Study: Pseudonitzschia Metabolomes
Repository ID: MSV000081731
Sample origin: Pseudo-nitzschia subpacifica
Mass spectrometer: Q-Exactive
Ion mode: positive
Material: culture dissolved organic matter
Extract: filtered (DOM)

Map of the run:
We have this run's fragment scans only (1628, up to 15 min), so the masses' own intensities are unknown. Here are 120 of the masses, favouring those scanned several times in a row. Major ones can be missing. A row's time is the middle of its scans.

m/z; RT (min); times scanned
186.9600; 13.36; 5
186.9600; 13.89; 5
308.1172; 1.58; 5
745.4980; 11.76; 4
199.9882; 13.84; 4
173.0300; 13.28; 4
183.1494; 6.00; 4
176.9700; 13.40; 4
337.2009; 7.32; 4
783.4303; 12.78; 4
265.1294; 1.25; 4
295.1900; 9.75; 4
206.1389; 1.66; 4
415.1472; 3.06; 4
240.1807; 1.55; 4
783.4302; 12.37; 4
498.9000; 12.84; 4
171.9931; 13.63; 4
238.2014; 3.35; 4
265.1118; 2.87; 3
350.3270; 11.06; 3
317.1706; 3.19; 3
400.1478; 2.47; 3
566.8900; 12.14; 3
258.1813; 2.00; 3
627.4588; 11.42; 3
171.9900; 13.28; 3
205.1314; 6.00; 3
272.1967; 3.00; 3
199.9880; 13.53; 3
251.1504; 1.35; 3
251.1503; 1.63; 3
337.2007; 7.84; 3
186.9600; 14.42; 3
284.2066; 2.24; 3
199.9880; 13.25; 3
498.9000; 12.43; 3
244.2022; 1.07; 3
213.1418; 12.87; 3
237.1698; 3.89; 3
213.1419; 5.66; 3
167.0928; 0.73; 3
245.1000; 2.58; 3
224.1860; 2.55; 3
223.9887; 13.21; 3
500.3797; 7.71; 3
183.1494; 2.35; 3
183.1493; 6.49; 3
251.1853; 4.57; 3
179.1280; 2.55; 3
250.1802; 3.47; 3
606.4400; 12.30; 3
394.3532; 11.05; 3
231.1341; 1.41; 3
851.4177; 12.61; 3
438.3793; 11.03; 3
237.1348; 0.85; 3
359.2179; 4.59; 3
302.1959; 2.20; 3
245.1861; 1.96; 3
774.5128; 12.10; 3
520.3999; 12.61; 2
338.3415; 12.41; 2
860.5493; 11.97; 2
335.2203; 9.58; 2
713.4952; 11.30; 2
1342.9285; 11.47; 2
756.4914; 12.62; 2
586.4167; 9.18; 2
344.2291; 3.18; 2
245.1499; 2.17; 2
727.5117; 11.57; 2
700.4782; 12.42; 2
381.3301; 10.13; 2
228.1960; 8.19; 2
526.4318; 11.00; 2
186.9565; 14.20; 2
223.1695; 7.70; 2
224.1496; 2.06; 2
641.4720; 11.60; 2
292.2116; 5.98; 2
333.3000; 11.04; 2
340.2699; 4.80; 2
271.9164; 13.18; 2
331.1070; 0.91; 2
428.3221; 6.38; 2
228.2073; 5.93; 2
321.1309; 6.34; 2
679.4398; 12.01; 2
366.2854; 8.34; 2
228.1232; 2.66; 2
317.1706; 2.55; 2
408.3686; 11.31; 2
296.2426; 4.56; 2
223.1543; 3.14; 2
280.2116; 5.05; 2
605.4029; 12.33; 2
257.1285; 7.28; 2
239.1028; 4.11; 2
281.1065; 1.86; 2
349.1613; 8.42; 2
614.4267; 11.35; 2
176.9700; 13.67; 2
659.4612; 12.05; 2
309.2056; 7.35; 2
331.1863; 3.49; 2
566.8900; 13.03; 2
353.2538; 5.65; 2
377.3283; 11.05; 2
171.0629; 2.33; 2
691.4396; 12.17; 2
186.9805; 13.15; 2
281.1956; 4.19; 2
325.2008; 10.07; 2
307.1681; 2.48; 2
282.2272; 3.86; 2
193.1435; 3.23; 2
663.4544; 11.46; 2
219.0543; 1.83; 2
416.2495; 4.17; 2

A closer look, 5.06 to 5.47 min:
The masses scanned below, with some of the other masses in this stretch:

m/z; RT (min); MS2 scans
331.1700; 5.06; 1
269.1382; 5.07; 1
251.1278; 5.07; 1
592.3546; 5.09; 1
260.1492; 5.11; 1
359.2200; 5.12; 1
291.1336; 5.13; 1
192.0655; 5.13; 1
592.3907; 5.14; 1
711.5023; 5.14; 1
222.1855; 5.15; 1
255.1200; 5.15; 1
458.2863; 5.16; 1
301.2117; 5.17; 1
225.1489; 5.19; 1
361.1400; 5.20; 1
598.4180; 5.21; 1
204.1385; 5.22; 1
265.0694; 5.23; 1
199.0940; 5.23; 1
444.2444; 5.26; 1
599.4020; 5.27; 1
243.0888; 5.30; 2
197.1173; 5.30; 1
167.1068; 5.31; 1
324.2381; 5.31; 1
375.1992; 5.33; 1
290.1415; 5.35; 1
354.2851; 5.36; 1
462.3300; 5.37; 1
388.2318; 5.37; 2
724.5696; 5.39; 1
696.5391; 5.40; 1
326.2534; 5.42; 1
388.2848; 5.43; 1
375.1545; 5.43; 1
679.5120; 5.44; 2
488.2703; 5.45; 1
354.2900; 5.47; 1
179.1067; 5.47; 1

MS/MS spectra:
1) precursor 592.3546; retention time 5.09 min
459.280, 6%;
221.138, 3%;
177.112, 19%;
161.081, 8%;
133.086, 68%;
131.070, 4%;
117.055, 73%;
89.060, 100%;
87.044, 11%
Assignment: Likely COC(=O)COCCOCCOCCOCCOCCOCCOCCOCCOCCOCCOCCO (C25H50O14, [M+NH4]+). Estimated probability 0.73. Likely class: Carboxylic acids and derivatives.
Possible structures for C25H50O14 [M+NH4]+ (probability): COC(=O)COCCOCCOCCOCCOCCOCCOCCOCCOCCOCCOCCO, p=0.73; not listed, p=0.27
Peak assignments: 87.044 C4H7O2+; 89.060 C4H9O2+ (*CCOCCO); 117.055 C5H9O3+; 133.086 C6H13O3+ (*CCOCCOCCO); 161.081 C7H13O4+; 177.112 C8H17O4+ (*CCOCCOCCOCCO); 459.280 C20H43O11+ loss of C5H11NO3

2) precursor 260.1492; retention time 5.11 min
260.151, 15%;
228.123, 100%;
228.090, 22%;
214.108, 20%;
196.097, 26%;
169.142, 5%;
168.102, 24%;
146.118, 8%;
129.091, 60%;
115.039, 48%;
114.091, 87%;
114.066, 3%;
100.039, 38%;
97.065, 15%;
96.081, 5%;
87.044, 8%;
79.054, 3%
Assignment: Ion C12H22NO5+, likely [M+H]+ of C12H21NO5; structure open. Estimated probability 0.98. Likely class: Fatty Acyls.
Peak assignments: 87.044 C4H7O2+ loss of C8H15NO3; 96.081 C6H10N+ loss of C6H12O5; 97.065 C6H9O+ loss of C6H13NO4; 100.039 C4H6NO2+ loss of C8H16O3; 114.091 C6H12NO+ loss of C6H10O4; 115.039 C5H7O3+ loss of C7H15NO2; 129.091 C7H13O2+ loss of C5H9NO3; 146.118 C7H16NO2+ loss of C5H6O3; 168.102 C9H14NO2+ loss of C3H8O3; 196.097 C10H14NO3+; 214.108 C10H16NO4+ loss of C2H6O; 228.123 C11H18NO4+ loss of CH4O; 260.151 C12H22NO5+ precursor

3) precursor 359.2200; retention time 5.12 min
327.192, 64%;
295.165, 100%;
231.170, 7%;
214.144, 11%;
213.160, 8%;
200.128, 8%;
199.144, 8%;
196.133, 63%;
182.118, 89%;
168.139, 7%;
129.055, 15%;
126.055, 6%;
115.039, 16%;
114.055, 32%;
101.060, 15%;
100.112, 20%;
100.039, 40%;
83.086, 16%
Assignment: Fragments with one fitting formula: 168.139 C10H18NO+, 129.055 C6H9O3+, 126.055 C6H8NO2+, 115.039 C5H7O3+, 114.055 C5H8NO2+, 101.060 C5H9O2+, 100.112 C6H14N+, 100.039 C4H6NO2+, 83.086 C6H11+.

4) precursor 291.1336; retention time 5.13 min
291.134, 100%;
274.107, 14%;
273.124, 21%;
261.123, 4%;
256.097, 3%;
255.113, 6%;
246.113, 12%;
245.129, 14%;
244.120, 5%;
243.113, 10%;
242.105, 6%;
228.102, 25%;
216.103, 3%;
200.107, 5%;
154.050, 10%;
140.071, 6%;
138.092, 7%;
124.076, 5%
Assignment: Ion C15H19N2O4+, likely [M+H]+ of C15H18N2O4; structure open. Estimated probability 0.81.
Peak assignments: 124.076 C7H10NO+ loss of C8H9NO3; 138.092 C8H12NO+ loss of C7H7NO3; 140.071 C7H10NO2+ loss of C8H9NO2; 154.050 C7H8NO3+ loss of C8H11NO; 200.107 C13H14NO+ loss of C2H5NO3; 228.102 C14H14NO2+ loss of CH5NO2; 242.105 C14H14N2O2+•; 243.113 C14H15N2O2+ loss of CH4O2; 244.120 C14H16N2O2+•; 245.129 C14H17N2O2+ loss of CH2O2; 246.113 C14H16NO3+ loss of CH3NO; 255.113 C15H15N2O2+ loss of 2 H2O; 256.097 C15H14NO3+ loss of H2O + NH3; 261.123 C14H17N2O3+ loss of CH2O; 273.124 C15H17N2O3+ loss of H2O; 274.107 C15H16NO4+ loss of NH3; 291.134 C15H19N2O4+ precursor

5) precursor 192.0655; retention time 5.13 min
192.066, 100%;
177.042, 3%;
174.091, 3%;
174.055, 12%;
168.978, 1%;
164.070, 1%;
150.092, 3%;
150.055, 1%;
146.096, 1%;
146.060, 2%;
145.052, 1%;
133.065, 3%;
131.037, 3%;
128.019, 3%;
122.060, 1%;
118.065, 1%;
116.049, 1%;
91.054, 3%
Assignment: Composition C10H10NO3+; not identified further. Estimated probability 0.99.
Possible structures for C10H9NO3 [M+H]+ (probability): 8-hydroxy-4-methoxy-1H-quinolin-2-one, COc1cc(O)nc2c(O)cccc12 (in silico), p=0.07; 7-hydroxy-6-methoxy-1H-quinolin-2-one, COc1cc2ccc(O)nc2cc1O, p=0.05; 5-hydroxyindole-3-acetic acid, O=C(O)Cc1c[nH]c2ccc(O)cc12, p=0.04; 4-hydroxy-7-methoxy-1H-quinolin-2-one, COc1ccc2c(O)cc(=O)[nH]c2c1, p=0.03; not listed, p=0.81
Peak assignments: 91.054 C7H7+ loss of C3H3NO3; 116.049 C8H6N+ loss of C2H4O3; 118.065 C8H8N+ loss of C2H2O3; 122.060 C7H8NO+ loss of C3H2O2; 131.037 C8H5NO+•; 133.065 C9H9O+ loss of CHNO2; 146.060 C9H8NO+ loss of CH2O2; 150.055 C8H8NO2+ loss of C2H2O; 164.070 C9H10NO2+ loss of CO; 174.055 C10H8NO2+ loss of H2O; 177.042 C9H7NO3+•; 192.066 C10H10NO3+ precursor

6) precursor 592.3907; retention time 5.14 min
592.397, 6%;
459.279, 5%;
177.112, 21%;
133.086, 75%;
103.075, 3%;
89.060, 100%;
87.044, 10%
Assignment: Tentatively OCCOCCOCCOCCOCCOCCCCOCCOCCOCCOCCOCCOCCO or a related isomer (C26H54O13, [M+NH4]+). Estimated probability 0.50. Likely class: Organooxygen compounds.
Peak assignments: 87.044 C4H7O2+; 89.060 C4H9O2+; 133.086 C6H13O3+; 177.112 C8H17O4+; 459.279 C20H43O11+ loss of C6H15NO2; 592.397 C26H58NO13+ precursor

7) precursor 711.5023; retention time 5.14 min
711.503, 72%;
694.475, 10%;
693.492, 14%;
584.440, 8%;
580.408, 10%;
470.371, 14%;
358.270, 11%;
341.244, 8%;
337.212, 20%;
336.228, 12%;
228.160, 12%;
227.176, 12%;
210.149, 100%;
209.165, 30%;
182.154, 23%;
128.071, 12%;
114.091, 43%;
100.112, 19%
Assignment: Ion C36H67N6O8+, likely [M+H]+ of C36H66N6O8; structure open. Estimated probability 0.72.
Peak assignments: 100.112 C6H14N+; 114.091 C6H12NO+; 128.071 C6H10NO2+; 182.154 C11H20NO+; 209.165 C12H21N2O+; 210.149 C12H20NO2+; 227.176 C12H23N2O2+; 228.160 C12H22NO3+; 336.228 C18H30N3O3+; 337.212 C18H29N2O4+; 341.244 C18H33N2O4+; 358.270 C18H36N3O4+; 470.371 C24H48N5O4+; 580.408 C30H54N5O6+ loss of C6H13NO2; 584.440 C30H58N5O6+ loss of C6H9NO2; 693.492 C36H65N6O7+ loss of H2O; 694.475 C36H64N5O8+ loss of NH3; 711.503 C36H67N6O8+ precursor

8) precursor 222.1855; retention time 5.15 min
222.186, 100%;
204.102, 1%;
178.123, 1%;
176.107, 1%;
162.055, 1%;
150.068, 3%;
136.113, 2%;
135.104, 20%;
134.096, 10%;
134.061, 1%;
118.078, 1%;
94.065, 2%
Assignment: Ion C14H24NO+, likely [M+H]+ of C14H23NO; structure open. Estimated probability 0.78.
Peak assignments: 94.065 C6H8N+ loss of C8H16O; 134.096 C9H12N+ loss of C5H12O; 135.104 C9H13N+•; 136.113 C9H14N+ loss of C5H10O; 178.123 C11H16NO+ loss of C3H8; 222.186 C14H24NO+ precursor

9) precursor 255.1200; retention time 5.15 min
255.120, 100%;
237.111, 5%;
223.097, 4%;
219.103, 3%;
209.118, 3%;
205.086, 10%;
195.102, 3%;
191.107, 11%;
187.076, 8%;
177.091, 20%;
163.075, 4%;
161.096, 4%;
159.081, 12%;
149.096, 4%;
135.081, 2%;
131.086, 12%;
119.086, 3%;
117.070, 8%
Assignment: Ion formula probably C11H20NaO5+. This scan alone may not settle the call. Estimated probability 0.61.
Peak assignments: 117.070 C9H9+; 119.086 C9H11+; 131.086 C10H11+; 135.081 C9H11O+; 149.096 C10H13O+; 159.081 C11H11O+; 161.096 C11H13O+; 163.075 C10H11O2+; 177.091 C11H13O2+; 195.102 C11H15O3+; 255.120 C11H20NaO5+ precursor

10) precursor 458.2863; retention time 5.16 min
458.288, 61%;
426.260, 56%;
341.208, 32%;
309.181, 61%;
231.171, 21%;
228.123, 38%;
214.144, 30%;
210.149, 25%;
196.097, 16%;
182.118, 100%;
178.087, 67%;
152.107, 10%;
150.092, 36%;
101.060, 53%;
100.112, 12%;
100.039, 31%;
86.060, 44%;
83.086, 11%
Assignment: Ion C22H40N3O7+, likely [M+H]+ of C22H39N3O7; structure open. Estimated probability 0.99.
Peak assignments: 83.086 C6H11+; 86.060 C4H8NO+; 100.039 C4H6NO2+; 100.112 C6H14N+; 101.060 C5H9O2+; 150.092 C9H12NO+; 152.107 C9H14NO+; 178.087 C10H12NO2+; 182.118 C10H16NO2+; 196.097 C10H14NO3+; 210.149 C12H20NO2+; 214.144 C11H20NO3+; 228.123 C11H18NO4+; 231.171 C11H23N2O3+; 309.181 C16H25N2O4+ loss of C6H15NO3; 341.208 C17H29N2O5+ loss of C5H11NO2; 426.260 C21H36N3O6+ loss of CH4O; 458.288 C22H40N3O7+ precursor

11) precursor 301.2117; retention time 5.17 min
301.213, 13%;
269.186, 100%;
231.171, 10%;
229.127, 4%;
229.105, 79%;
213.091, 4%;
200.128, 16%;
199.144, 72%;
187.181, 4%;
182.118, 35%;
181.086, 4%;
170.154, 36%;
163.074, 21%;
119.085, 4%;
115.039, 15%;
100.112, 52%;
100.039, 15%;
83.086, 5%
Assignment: Ion C15H29N2O4+, likely [M+H]+ of C15H28N2O4; structure open. This scan alone may not settle the call. Estimated probability 0.76.
Peak assignments: 83.086 C6H11+; 100.039 C4H6NO2+; 100.112 C6H14N+; 115.039 C5H7O3+ loss of C10H22N2O; 170.154 C10H20NO+ loss of C5H9NO3; 182.118 C10H16NO2+ loss of C5H13NO2; 187.181 C10H23N2O+ loss of C5H6O3; 199.144 C10H19N2O2+ loss of C5H10O2; 200.128 C10H18NO3+ loss of C5H11NO; 231.171 C11H23N2O3+ loss of C4H6O; 269.186 C14H25N2O3+ loss of CH4O; 301.213 C15H29N2O4+ precursor

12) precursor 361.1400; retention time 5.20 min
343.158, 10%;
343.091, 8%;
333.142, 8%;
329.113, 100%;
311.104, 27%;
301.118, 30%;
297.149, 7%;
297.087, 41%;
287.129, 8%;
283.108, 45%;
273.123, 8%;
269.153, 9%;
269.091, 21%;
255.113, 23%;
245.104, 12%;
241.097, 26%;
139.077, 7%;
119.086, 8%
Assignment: Ion C18H21N2O6+, likely [M+H]+ of C18H20N2O6; structure open. Estimated probability 0.84.
Possible structures for C18H20N2O6 [M+H]+ (probability): Nitrendipine, CCOC(=O)C1=C(C)NC(C)=C(C(=O)OC)C1c1cccc([N+](=O)[O-])c1, p=0.07; COC(=O)C=Cc1c(C(=O)OC)c2c(n1C)C(=O)C(C)=C(N1CC1)C2O, p=0.03; not listed, p=0.90
Peak assignments: 119.086 C9H11+; 241.097 C14H13N2O2+ loss of C4H8O4; 255.113 C15H15N2O2+ loss of C3H6O4; 283.108 C16H15N2O3+ loss of C2H6O3; 297.087 C16H13N2O4+; 301.118 C16H17N2O4+ loss of C2H4O2; 311.104 C17H15N2O4+; 329.113 C17H17N2O5+ loss of CH4O

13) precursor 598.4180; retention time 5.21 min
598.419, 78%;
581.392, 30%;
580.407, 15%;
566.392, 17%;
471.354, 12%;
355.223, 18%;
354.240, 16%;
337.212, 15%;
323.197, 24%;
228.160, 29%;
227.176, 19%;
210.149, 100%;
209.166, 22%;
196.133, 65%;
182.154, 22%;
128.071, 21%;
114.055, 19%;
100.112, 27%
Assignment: Ion C30H56N5O7+, likely [M+H]+ of C30H55N5O7; structure open. Estimated probability 0.96. Likely class: Fatty Acyls.
Peak assignments: 100.112 C6H14N+; 114.055 C5H8NO2+; 128.071 C6H10NO2+; 182.154 C11H20NO+; 196.133 C11H18NO2+; 209.166 C12H21N2O+; 210.149 C12H20NO2+; 227.176 C12H23N2O2+; 228.160 C12H22NO3+; 323.197 C17H27N2O4+; 337.212 C18H29N2O4+; 354.240 C18H32N3O4+; 355.223 C18H31N2O5+; 471.354 C24H47N4O5+ loss of C6H9NO2; 566.392 C29H52N5O6+ loss of CH4O; 580.407 C30H54N5O6+ loss of H2O; 581.392 C30H53N4O7+ loss of NH3; 598.419 C30H56N5O7+ precursor

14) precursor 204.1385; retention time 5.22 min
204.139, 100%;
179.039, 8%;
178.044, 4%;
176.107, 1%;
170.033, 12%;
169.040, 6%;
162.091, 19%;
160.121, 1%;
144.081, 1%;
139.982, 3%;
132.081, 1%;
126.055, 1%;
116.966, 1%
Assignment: Ion formula probably C13H18NO+.

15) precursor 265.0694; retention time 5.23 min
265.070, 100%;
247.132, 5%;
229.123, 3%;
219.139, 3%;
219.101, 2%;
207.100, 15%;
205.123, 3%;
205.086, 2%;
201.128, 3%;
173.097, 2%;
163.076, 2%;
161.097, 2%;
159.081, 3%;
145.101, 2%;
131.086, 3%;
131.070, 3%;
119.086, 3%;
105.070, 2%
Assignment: Ion formula probably C12H10N4NaO2+. This ion alone may not settle the call.

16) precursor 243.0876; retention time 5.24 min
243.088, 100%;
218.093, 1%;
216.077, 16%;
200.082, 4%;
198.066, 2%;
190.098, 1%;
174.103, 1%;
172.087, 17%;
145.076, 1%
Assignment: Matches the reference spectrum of lumichrome. Formula C12H10N4O2, ion [M+H]+, structure Cc1cc2nc3nc(O)nc(O)c3nc2cc1C.
Peak assignments: 172.087 C10H10N3+ loss of C2HNO2; 198.066 C11H8N3O+ loss of CH3NO; 200.082 C11H10N3O+ loss of HNCO; 216.077 C11H10N3O2+ loss of HCN; 243.088 C12H11N4O2+ precursor

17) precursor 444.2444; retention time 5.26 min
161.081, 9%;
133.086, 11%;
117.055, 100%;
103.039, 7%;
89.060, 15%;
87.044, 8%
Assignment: Ion C18H38NO11+, likely [M+NH4]+ of C18H34O11; structure open. Estimated probability 0.97. Likely class: Carboxylic acids and derivatives.
Possible structures for C18H34O11 [M+NH4]+ (probability): COC(=O)COCCOCCOCCOCCOCCOCCOCC(=O)OC, p=0.49; O=C(O)CCOCCOCCOCCOCCOCCOCCOCCC(=O)O, p=0.15; COC(=O)CCOCCOCCOCCOCCOCCOCCOCC(=O)O, p=0.04; not listed, p=0.32
Peak assignments: 87.044 C4H7O2+; 89.060 C4H9O2+; 103.039 C4H7O3+; 117.055 C5H9O3+; 133.086 C6H13O3+; 161.081 C7H13O4+

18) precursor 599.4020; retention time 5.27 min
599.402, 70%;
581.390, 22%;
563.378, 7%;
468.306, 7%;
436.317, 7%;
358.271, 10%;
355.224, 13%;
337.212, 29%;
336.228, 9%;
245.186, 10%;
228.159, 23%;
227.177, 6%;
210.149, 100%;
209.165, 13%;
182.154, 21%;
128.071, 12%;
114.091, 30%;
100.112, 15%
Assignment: Tentatively O=C(O)CCCCCNC(=O)CCCCCNC(=O)CCCCCNC(=O)CCCCCNC(=O)CCCCC(=O)O or a related isomer (C30H54N4O8, [M+H]+). Estimated probability 0.52. Likely class: Fatty Acyls.
Possible structures for C30H54N4O8 [M+H]+ (probability): O=C(O)CCCCCNC(=O)CCCCCNC(=O)CCCCCNC(=O)CCCCCNC(=O)CCCCC(=O)O, p=0.13; not listed, p=0.87
Peak assignments: 100.112 C6H14N+; 114.091 C6H12NO+; 128.071 C6H10NO2+; 182.154 C11H20NO+; 209.165 C12H21N2O+; 210.149 C12H20NO2+; 227.177 C12H23N2O2+; 228.159 C12H22NO3+; 245.186 C12H25N2O3+; 336.228 C18H30N3O3+; 337.212 C18H29N2O4+; 358.271 C18H36N3O4+; 436.317 C24H42N3O4+ loss of C6H13NO4; 468.306 C24H42N3O6+ loss of C6H13NO2; 581.390 C30H53N4O7+ loss of H2O; 599.402 C30H55N4O8+ precursor

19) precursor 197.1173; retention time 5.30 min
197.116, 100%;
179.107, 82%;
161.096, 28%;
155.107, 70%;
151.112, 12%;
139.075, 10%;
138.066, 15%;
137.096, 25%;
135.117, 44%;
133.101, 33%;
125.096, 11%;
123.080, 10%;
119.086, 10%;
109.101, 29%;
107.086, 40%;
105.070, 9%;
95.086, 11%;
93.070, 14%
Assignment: Tentatively Loliolide, CC1(C)CC(O)CC2(C)OC(=O)C=C12 (C11H16O3, [M+H]+). Estimated probability 0.54.
Possible structures for C11H16O3 [M+H]+ (probability): Loliolide, CC1(C)CC(O)CC2(C)OC(=O)C=C12, p=0.54; 2-acetyl-4,4,6-trimethylcyclohexane-1,3-dione, CC(=O)C1C(=O)C(C)CC(C)(C)C1=O, p=0.03; not listed, p=0.43
Peak assignments: 93.070 C7H9+ loss of C4H8O3; 95.086 C7H11+ loss of C4H6O3; 105.070 C8H9+ loss of C3H8O3; 107.086 C8H11+ loss of C3H6O3; 109.101 C8H13+ loss of C3H4O3; 119.086 C9H11+ loss of C2H6O3; 123.080 C8H11O+ loss of C3H6O2; 125.096 C8H13O+ loss of C3H4O2; 133.101 C10H13+ loss of CH2O2 + H2O; 135.117 C10H15+ loss of CH2O3; 137.096 C9H13O+ loss of C2H4O2; 139.075 C8H11O2+ loss of C3H6O; 151.112 C10H15O+ loss of CH2O2; 155.107 C9H15O2+ loss of C2H2O; 161.096 C11H13O+ loss of 2 H2O; 179.107 C11H15O2+ loss of H2O; 197.116 C11H17O3+ precursor

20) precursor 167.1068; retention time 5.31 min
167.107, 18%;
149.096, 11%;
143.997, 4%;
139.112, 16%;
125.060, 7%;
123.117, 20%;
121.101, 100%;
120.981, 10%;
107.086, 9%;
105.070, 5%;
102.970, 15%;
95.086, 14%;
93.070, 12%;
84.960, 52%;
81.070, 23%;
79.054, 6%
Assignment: Ion C10H15O2+, likely [M+H]+ of C10H14O2; structure open. Estimated probability 0.73.
Possible structures for C10H14O2 [M+H]+ (probability): Perillic acid, C=C(C)C1CC=C(C(=O)O)CC1, p=0.20; myrtenic acid, CC1(C)C2CC=C(C(=O)O)C1C2, p=0.06; not listed, p=0.74
Peak assignments: 79.054 C6H7+ loss of C4H8O2; 81.070 C6H9+ loss of C4H6O2; 93.070 C7H9+ loss of C3H6O2; 95.086 C7H11+ loss of C3H4O2; 105.070 C8H9+ loss of C2H6O2; 107.086 C8H11+ loss of C2H4O2; 121.101 C9H13+ loss of CH2O2; 123.117 C9H15+ loss of CO2; 125.060 C7H9O2+ loss of C3H6; 139.112 C9H15O+ loss of CO; 149.096 C10H13O+ loss of H2O; 167.107 C10H15O2+ precursor

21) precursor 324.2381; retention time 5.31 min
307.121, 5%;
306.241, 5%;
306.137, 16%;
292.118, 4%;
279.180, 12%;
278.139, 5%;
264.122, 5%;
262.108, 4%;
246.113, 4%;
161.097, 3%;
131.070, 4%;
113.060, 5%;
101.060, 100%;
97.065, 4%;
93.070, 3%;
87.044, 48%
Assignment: Ion C15H34NO6+, likely [M+NH4]+ of C15H30O6; structure open. This scan alone may not settle the call. Estimated probability 0.91.
Peak assignments: 87.044 C4H7O2+; 101.060 C5H9O2+; 113.060 C6H9O2+; 279.180 C13H27O6+ loss of C2H7N

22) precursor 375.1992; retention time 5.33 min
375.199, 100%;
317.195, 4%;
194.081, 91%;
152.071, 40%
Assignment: Composition C16H32NaO8+; not identified further. This scan alone may not settle the call. Some main peaks are unassigned, so the spectrum may be mixed.

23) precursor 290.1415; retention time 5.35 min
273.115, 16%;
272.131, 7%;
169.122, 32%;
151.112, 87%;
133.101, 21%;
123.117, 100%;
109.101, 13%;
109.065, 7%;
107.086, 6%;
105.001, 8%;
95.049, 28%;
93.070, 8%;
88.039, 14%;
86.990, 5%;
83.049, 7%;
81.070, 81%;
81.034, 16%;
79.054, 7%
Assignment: Ion C13H24NO4S+, likely [M+H]+ of C13H23NO4S; structure open. Estimated probability 0.96. Likely class: Carboxylic acids and derivatives.
Peak assignments: 79.054 C6H7+; 81.034 C5H5O+; 81.070 C6H9+; 83.049 C5H7O+; 86.990 C3H3OS+; 88.039 C3H6NO2+; 93.070 C7H9+ loss of C6H15NO4S; 95.049 C6H7O+ loss of C7H17NO3S; 105.001 C3H5O2S+ loss of C10H19NO2; 107.086 C8H11+ loss of C5H13NO4S; 109.065 C7H9O+ loss of C6H15NO3S; 109.101 C8H13+ loss of C5H11NO4S; 123.117 C9H15+ loss of C4H9NO4S; 133.101 C10H13+; 151.112 C10H15O+ loss of C3H9NO3S; 169.122 C10H17O2+ loss of C3H7NO2S; 272.131 C13H22NO3S+ loss of H2O; 273.115 C13H21O4S+ loss of NH3

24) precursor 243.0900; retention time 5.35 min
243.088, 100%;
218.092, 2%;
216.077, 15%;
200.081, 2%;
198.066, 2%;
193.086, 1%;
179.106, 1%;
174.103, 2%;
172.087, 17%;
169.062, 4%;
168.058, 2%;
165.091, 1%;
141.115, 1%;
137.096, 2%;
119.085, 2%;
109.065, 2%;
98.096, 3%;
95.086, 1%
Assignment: Mass differences fit C2H5NO2 to 168.058. Fragments with one fitting formula: 137.096 C9H13O+, 119.085 C9H11+, 109.065 C7H9O+, 98.096 C6H12N+, 95.086 C7H11+.

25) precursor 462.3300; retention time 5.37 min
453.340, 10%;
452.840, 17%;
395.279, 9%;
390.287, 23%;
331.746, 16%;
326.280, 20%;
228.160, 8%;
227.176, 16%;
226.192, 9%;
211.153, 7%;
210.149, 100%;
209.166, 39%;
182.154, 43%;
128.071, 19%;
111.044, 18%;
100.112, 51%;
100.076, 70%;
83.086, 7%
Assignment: Fragments with one fitting formula: 128.071 C6H10NO2+, 111.044 C6H7O2+, 100.112 C6H14N+, 100.076 C5H10NO+, 83.086 C6H11+.

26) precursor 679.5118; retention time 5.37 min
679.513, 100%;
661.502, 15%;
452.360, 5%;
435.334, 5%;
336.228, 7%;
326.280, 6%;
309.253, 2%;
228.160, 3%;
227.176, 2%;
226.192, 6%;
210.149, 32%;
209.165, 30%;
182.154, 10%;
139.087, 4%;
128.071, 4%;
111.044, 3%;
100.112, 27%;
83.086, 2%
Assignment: Tentatively O=C1CCCCC(=O)NCCCCCCNC(=O)CCCCC(=O)NCCCCCCNC(=O)CCCCC(=O)NCCCCCCN1 or a related isomer (C36H66N6O6, [M+H]+). Estimated probability 0.51. Likely class: Lactams.
Possible structures for C36H66N6O6 [M+H]+ (probability): O=C1CCCCC(=O)NCCCCCCNC(=O)CCCCC(=O)NCCCCCCNC(=O)CCCCC(=O)NCCCCCCN1, p=0.35; not listed, p=0.65
Peak assignments: 83.086 C6H11+; 100.112 C6H14N+; 111.044 C6H7O2+; 128.071 C6H10NO2+; 139.087 C7H11N2O+; 182.154 C11H20NO+; 209.165 C12H21N2O+; 210.149 C12H20NO2+; 226.192 C12H24N3O+; 227.176 C12H23N2O2+; 228.160 C12H22NO3+; 309.253 C18H33N2O2+; 326.280 C18H36N3O2+; 336.228 C18H30N3O3+; 435.334 C24H43N4O3+; 452.360 C24H46N5O3+; 661.502 C36H65N6O5+ loss of H2O; 679.513 C36H67N6O6+ precursor

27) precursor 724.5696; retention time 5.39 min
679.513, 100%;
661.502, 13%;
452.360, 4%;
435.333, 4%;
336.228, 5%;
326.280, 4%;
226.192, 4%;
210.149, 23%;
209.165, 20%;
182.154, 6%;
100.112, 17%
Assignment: Mass differences fit C2H7N to 679.513. Fragments with one fitting formula: 100.112 C6H14N+.

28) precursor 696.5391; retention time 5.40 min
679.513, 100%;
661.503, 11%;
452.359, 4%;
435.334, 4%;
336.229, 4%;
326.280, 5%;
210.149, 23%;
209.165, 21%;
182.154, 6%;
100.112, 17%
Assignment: Comes out with scan 26, and together they fit one molecule, C36H66N6O6, as [M+H]+ there and [M+NH4]+ here. Tentatively O=C1CCCCC(=O)NCCCCCCNC(=O)CCCCC(=O)NCCCCCCNC(=O)CCCCC(=O)NCCCCCCN1 (C36H66N6O6, [M+NH4]+). Estimated probability 0.57.
Possible structures for C36H66N6O6 [M+NH4]+ (probability): O=C1CCCCC(=O)NCCCCCCNC(=O)CCCCC(=O)NCCCCCCNC(=O)CCCCC(=O)NCCCCCCN1, p=0.57; not listed, p=0.43
Peak assignments: 100.112 C6H14N+; 182.154 C11H20NO+; 209.165 C12H21N2O+; 210.149 C12H20NO2+; 326.280 C18H36N3O2+; 336.229 C18H30N3O3+; 661.503 C36H65N6O5+ loss of H2O + NH3; 679.513 C36H67N6O6+ loss of NH3

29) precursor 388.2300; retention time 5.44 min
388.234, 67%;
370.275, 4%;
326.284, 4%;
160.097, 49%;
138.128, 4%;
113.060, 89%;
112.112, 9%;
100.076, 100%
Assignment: Fragments with one fitting formula: 160.097 C7H14NO3+, 113.060 C6H9O2+, 112.112 C7H14N+, 100.076 C5H10NO+. Ranked ion formulas (unconfirmed): C17H35NNaO7+, score 0.13.

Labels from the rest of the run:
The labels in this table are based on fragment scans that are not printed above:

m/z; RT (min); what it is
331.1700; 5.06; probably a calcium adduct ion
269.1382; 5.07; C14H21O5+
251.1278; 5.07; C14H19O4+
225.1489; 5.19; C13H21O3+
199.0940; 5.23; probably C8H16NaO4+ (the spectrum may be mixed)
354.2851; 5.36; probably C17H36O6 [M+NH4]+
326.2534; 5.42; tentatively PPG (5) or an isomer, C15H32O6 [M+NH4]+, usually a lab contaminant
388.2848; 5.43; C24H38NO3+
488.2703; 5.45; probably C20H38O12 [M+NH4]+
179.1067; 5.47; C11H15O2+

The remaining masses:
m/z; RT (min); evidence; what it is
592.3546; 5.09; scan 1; likely COC(=O)COCCOCCOCCOCCOCCOCCOCCOCCOCCOCCOCCO, C25H50O14 [M+NH4]+, usually a lab contaminant
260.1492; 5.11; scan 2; probably C12H21NO5 [M+H]+
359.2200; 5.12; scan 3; unknown
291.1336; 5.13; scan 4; probably C15H18N2O4 [M+H]+
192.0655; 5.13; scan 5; C10H10NO3+
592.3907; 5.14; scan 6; tentatively OCCOCCOCCOCCOCCOCCCCOCCOCCOCCOCCOCCOCCO or an isomer, C26H54O13 [M+NH4]+, usually a lab contaminant
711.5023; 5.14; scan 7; probably C36H66N6O8 [M+H]+
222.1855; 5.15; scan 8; probably C14H23NO [M+H]+
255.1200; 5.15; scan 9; tentatively C11H20NaO5+
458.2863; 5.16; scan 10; probably C22H39N3O7 [M+H]+
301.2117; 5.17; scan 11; probably C15H28N2O4 [M+H]+
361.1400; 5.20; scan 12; probably C18H20N2O6 [M+H]+
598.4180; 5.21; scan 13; probably C30H55N5O7 [M+H]+
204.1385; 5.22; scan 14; tentatively C13H18NO+
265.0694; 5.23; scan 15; tentatively C12H10N4NaO2+
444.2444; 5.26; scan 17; probably C18H34O11 [M+NH4]+
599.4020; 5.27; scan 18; tentatively O=C(O)CCCCCNC(=O)CCCCCNC(=O)CCCCCNC(=O)CCCCCNC(=O)CCCCC(=O)O or an isomer, C30H54N4O8 [M+H]+, usually a lab contaminant
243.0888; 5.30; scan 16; putatively lumichrome, C12H10N4O2 [M+H]+
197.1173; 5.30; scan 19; tentatively Loliolide, C11H16O3 [M+H]+
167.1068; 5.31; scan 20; probably C10H14O2 [M+H]+
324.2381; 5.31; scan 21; probably C15H30O6 [M+NH4]+
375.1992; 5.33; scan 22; probably C16H32NaO8+ (the spectrum may be mixed)
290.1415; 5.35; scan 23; probably C13H23NO4S [M+H]+
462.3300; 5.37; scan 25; unknown
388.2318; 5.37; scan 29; unknown
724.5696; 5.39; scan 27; unknown
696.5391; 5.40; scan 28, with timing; probably [M+NH4]+ of the molecule that gives 679.5120 (C36H66N6O6), usually a lab contaminant
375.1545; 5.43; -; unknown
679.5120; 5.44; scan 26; tentatively O=C1CCCCC(=O)NCCCCCCNC(=O)CCCCC(=O)NCCCCCCNC(=O)CCCCC(=O)NCCCCCCN1 or an isomer, C36H66N6O6 [M+H]+, usually a lab contaminant
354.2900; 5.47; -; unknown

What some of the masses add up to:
- At 5.44 min, 2 masses probably come from one molecule, tentatively O=C1CCCCC(=O)NCCCCCCNC(=O)CCCCC(=O)NCCCCCCNC(=O)CCCCC(=O)NCCCCCCN1 or an isomer (C36H66N6O6), usually a lab contaminant: 679.5120 [M+H]+ and 696.5391 [M+NH4]+.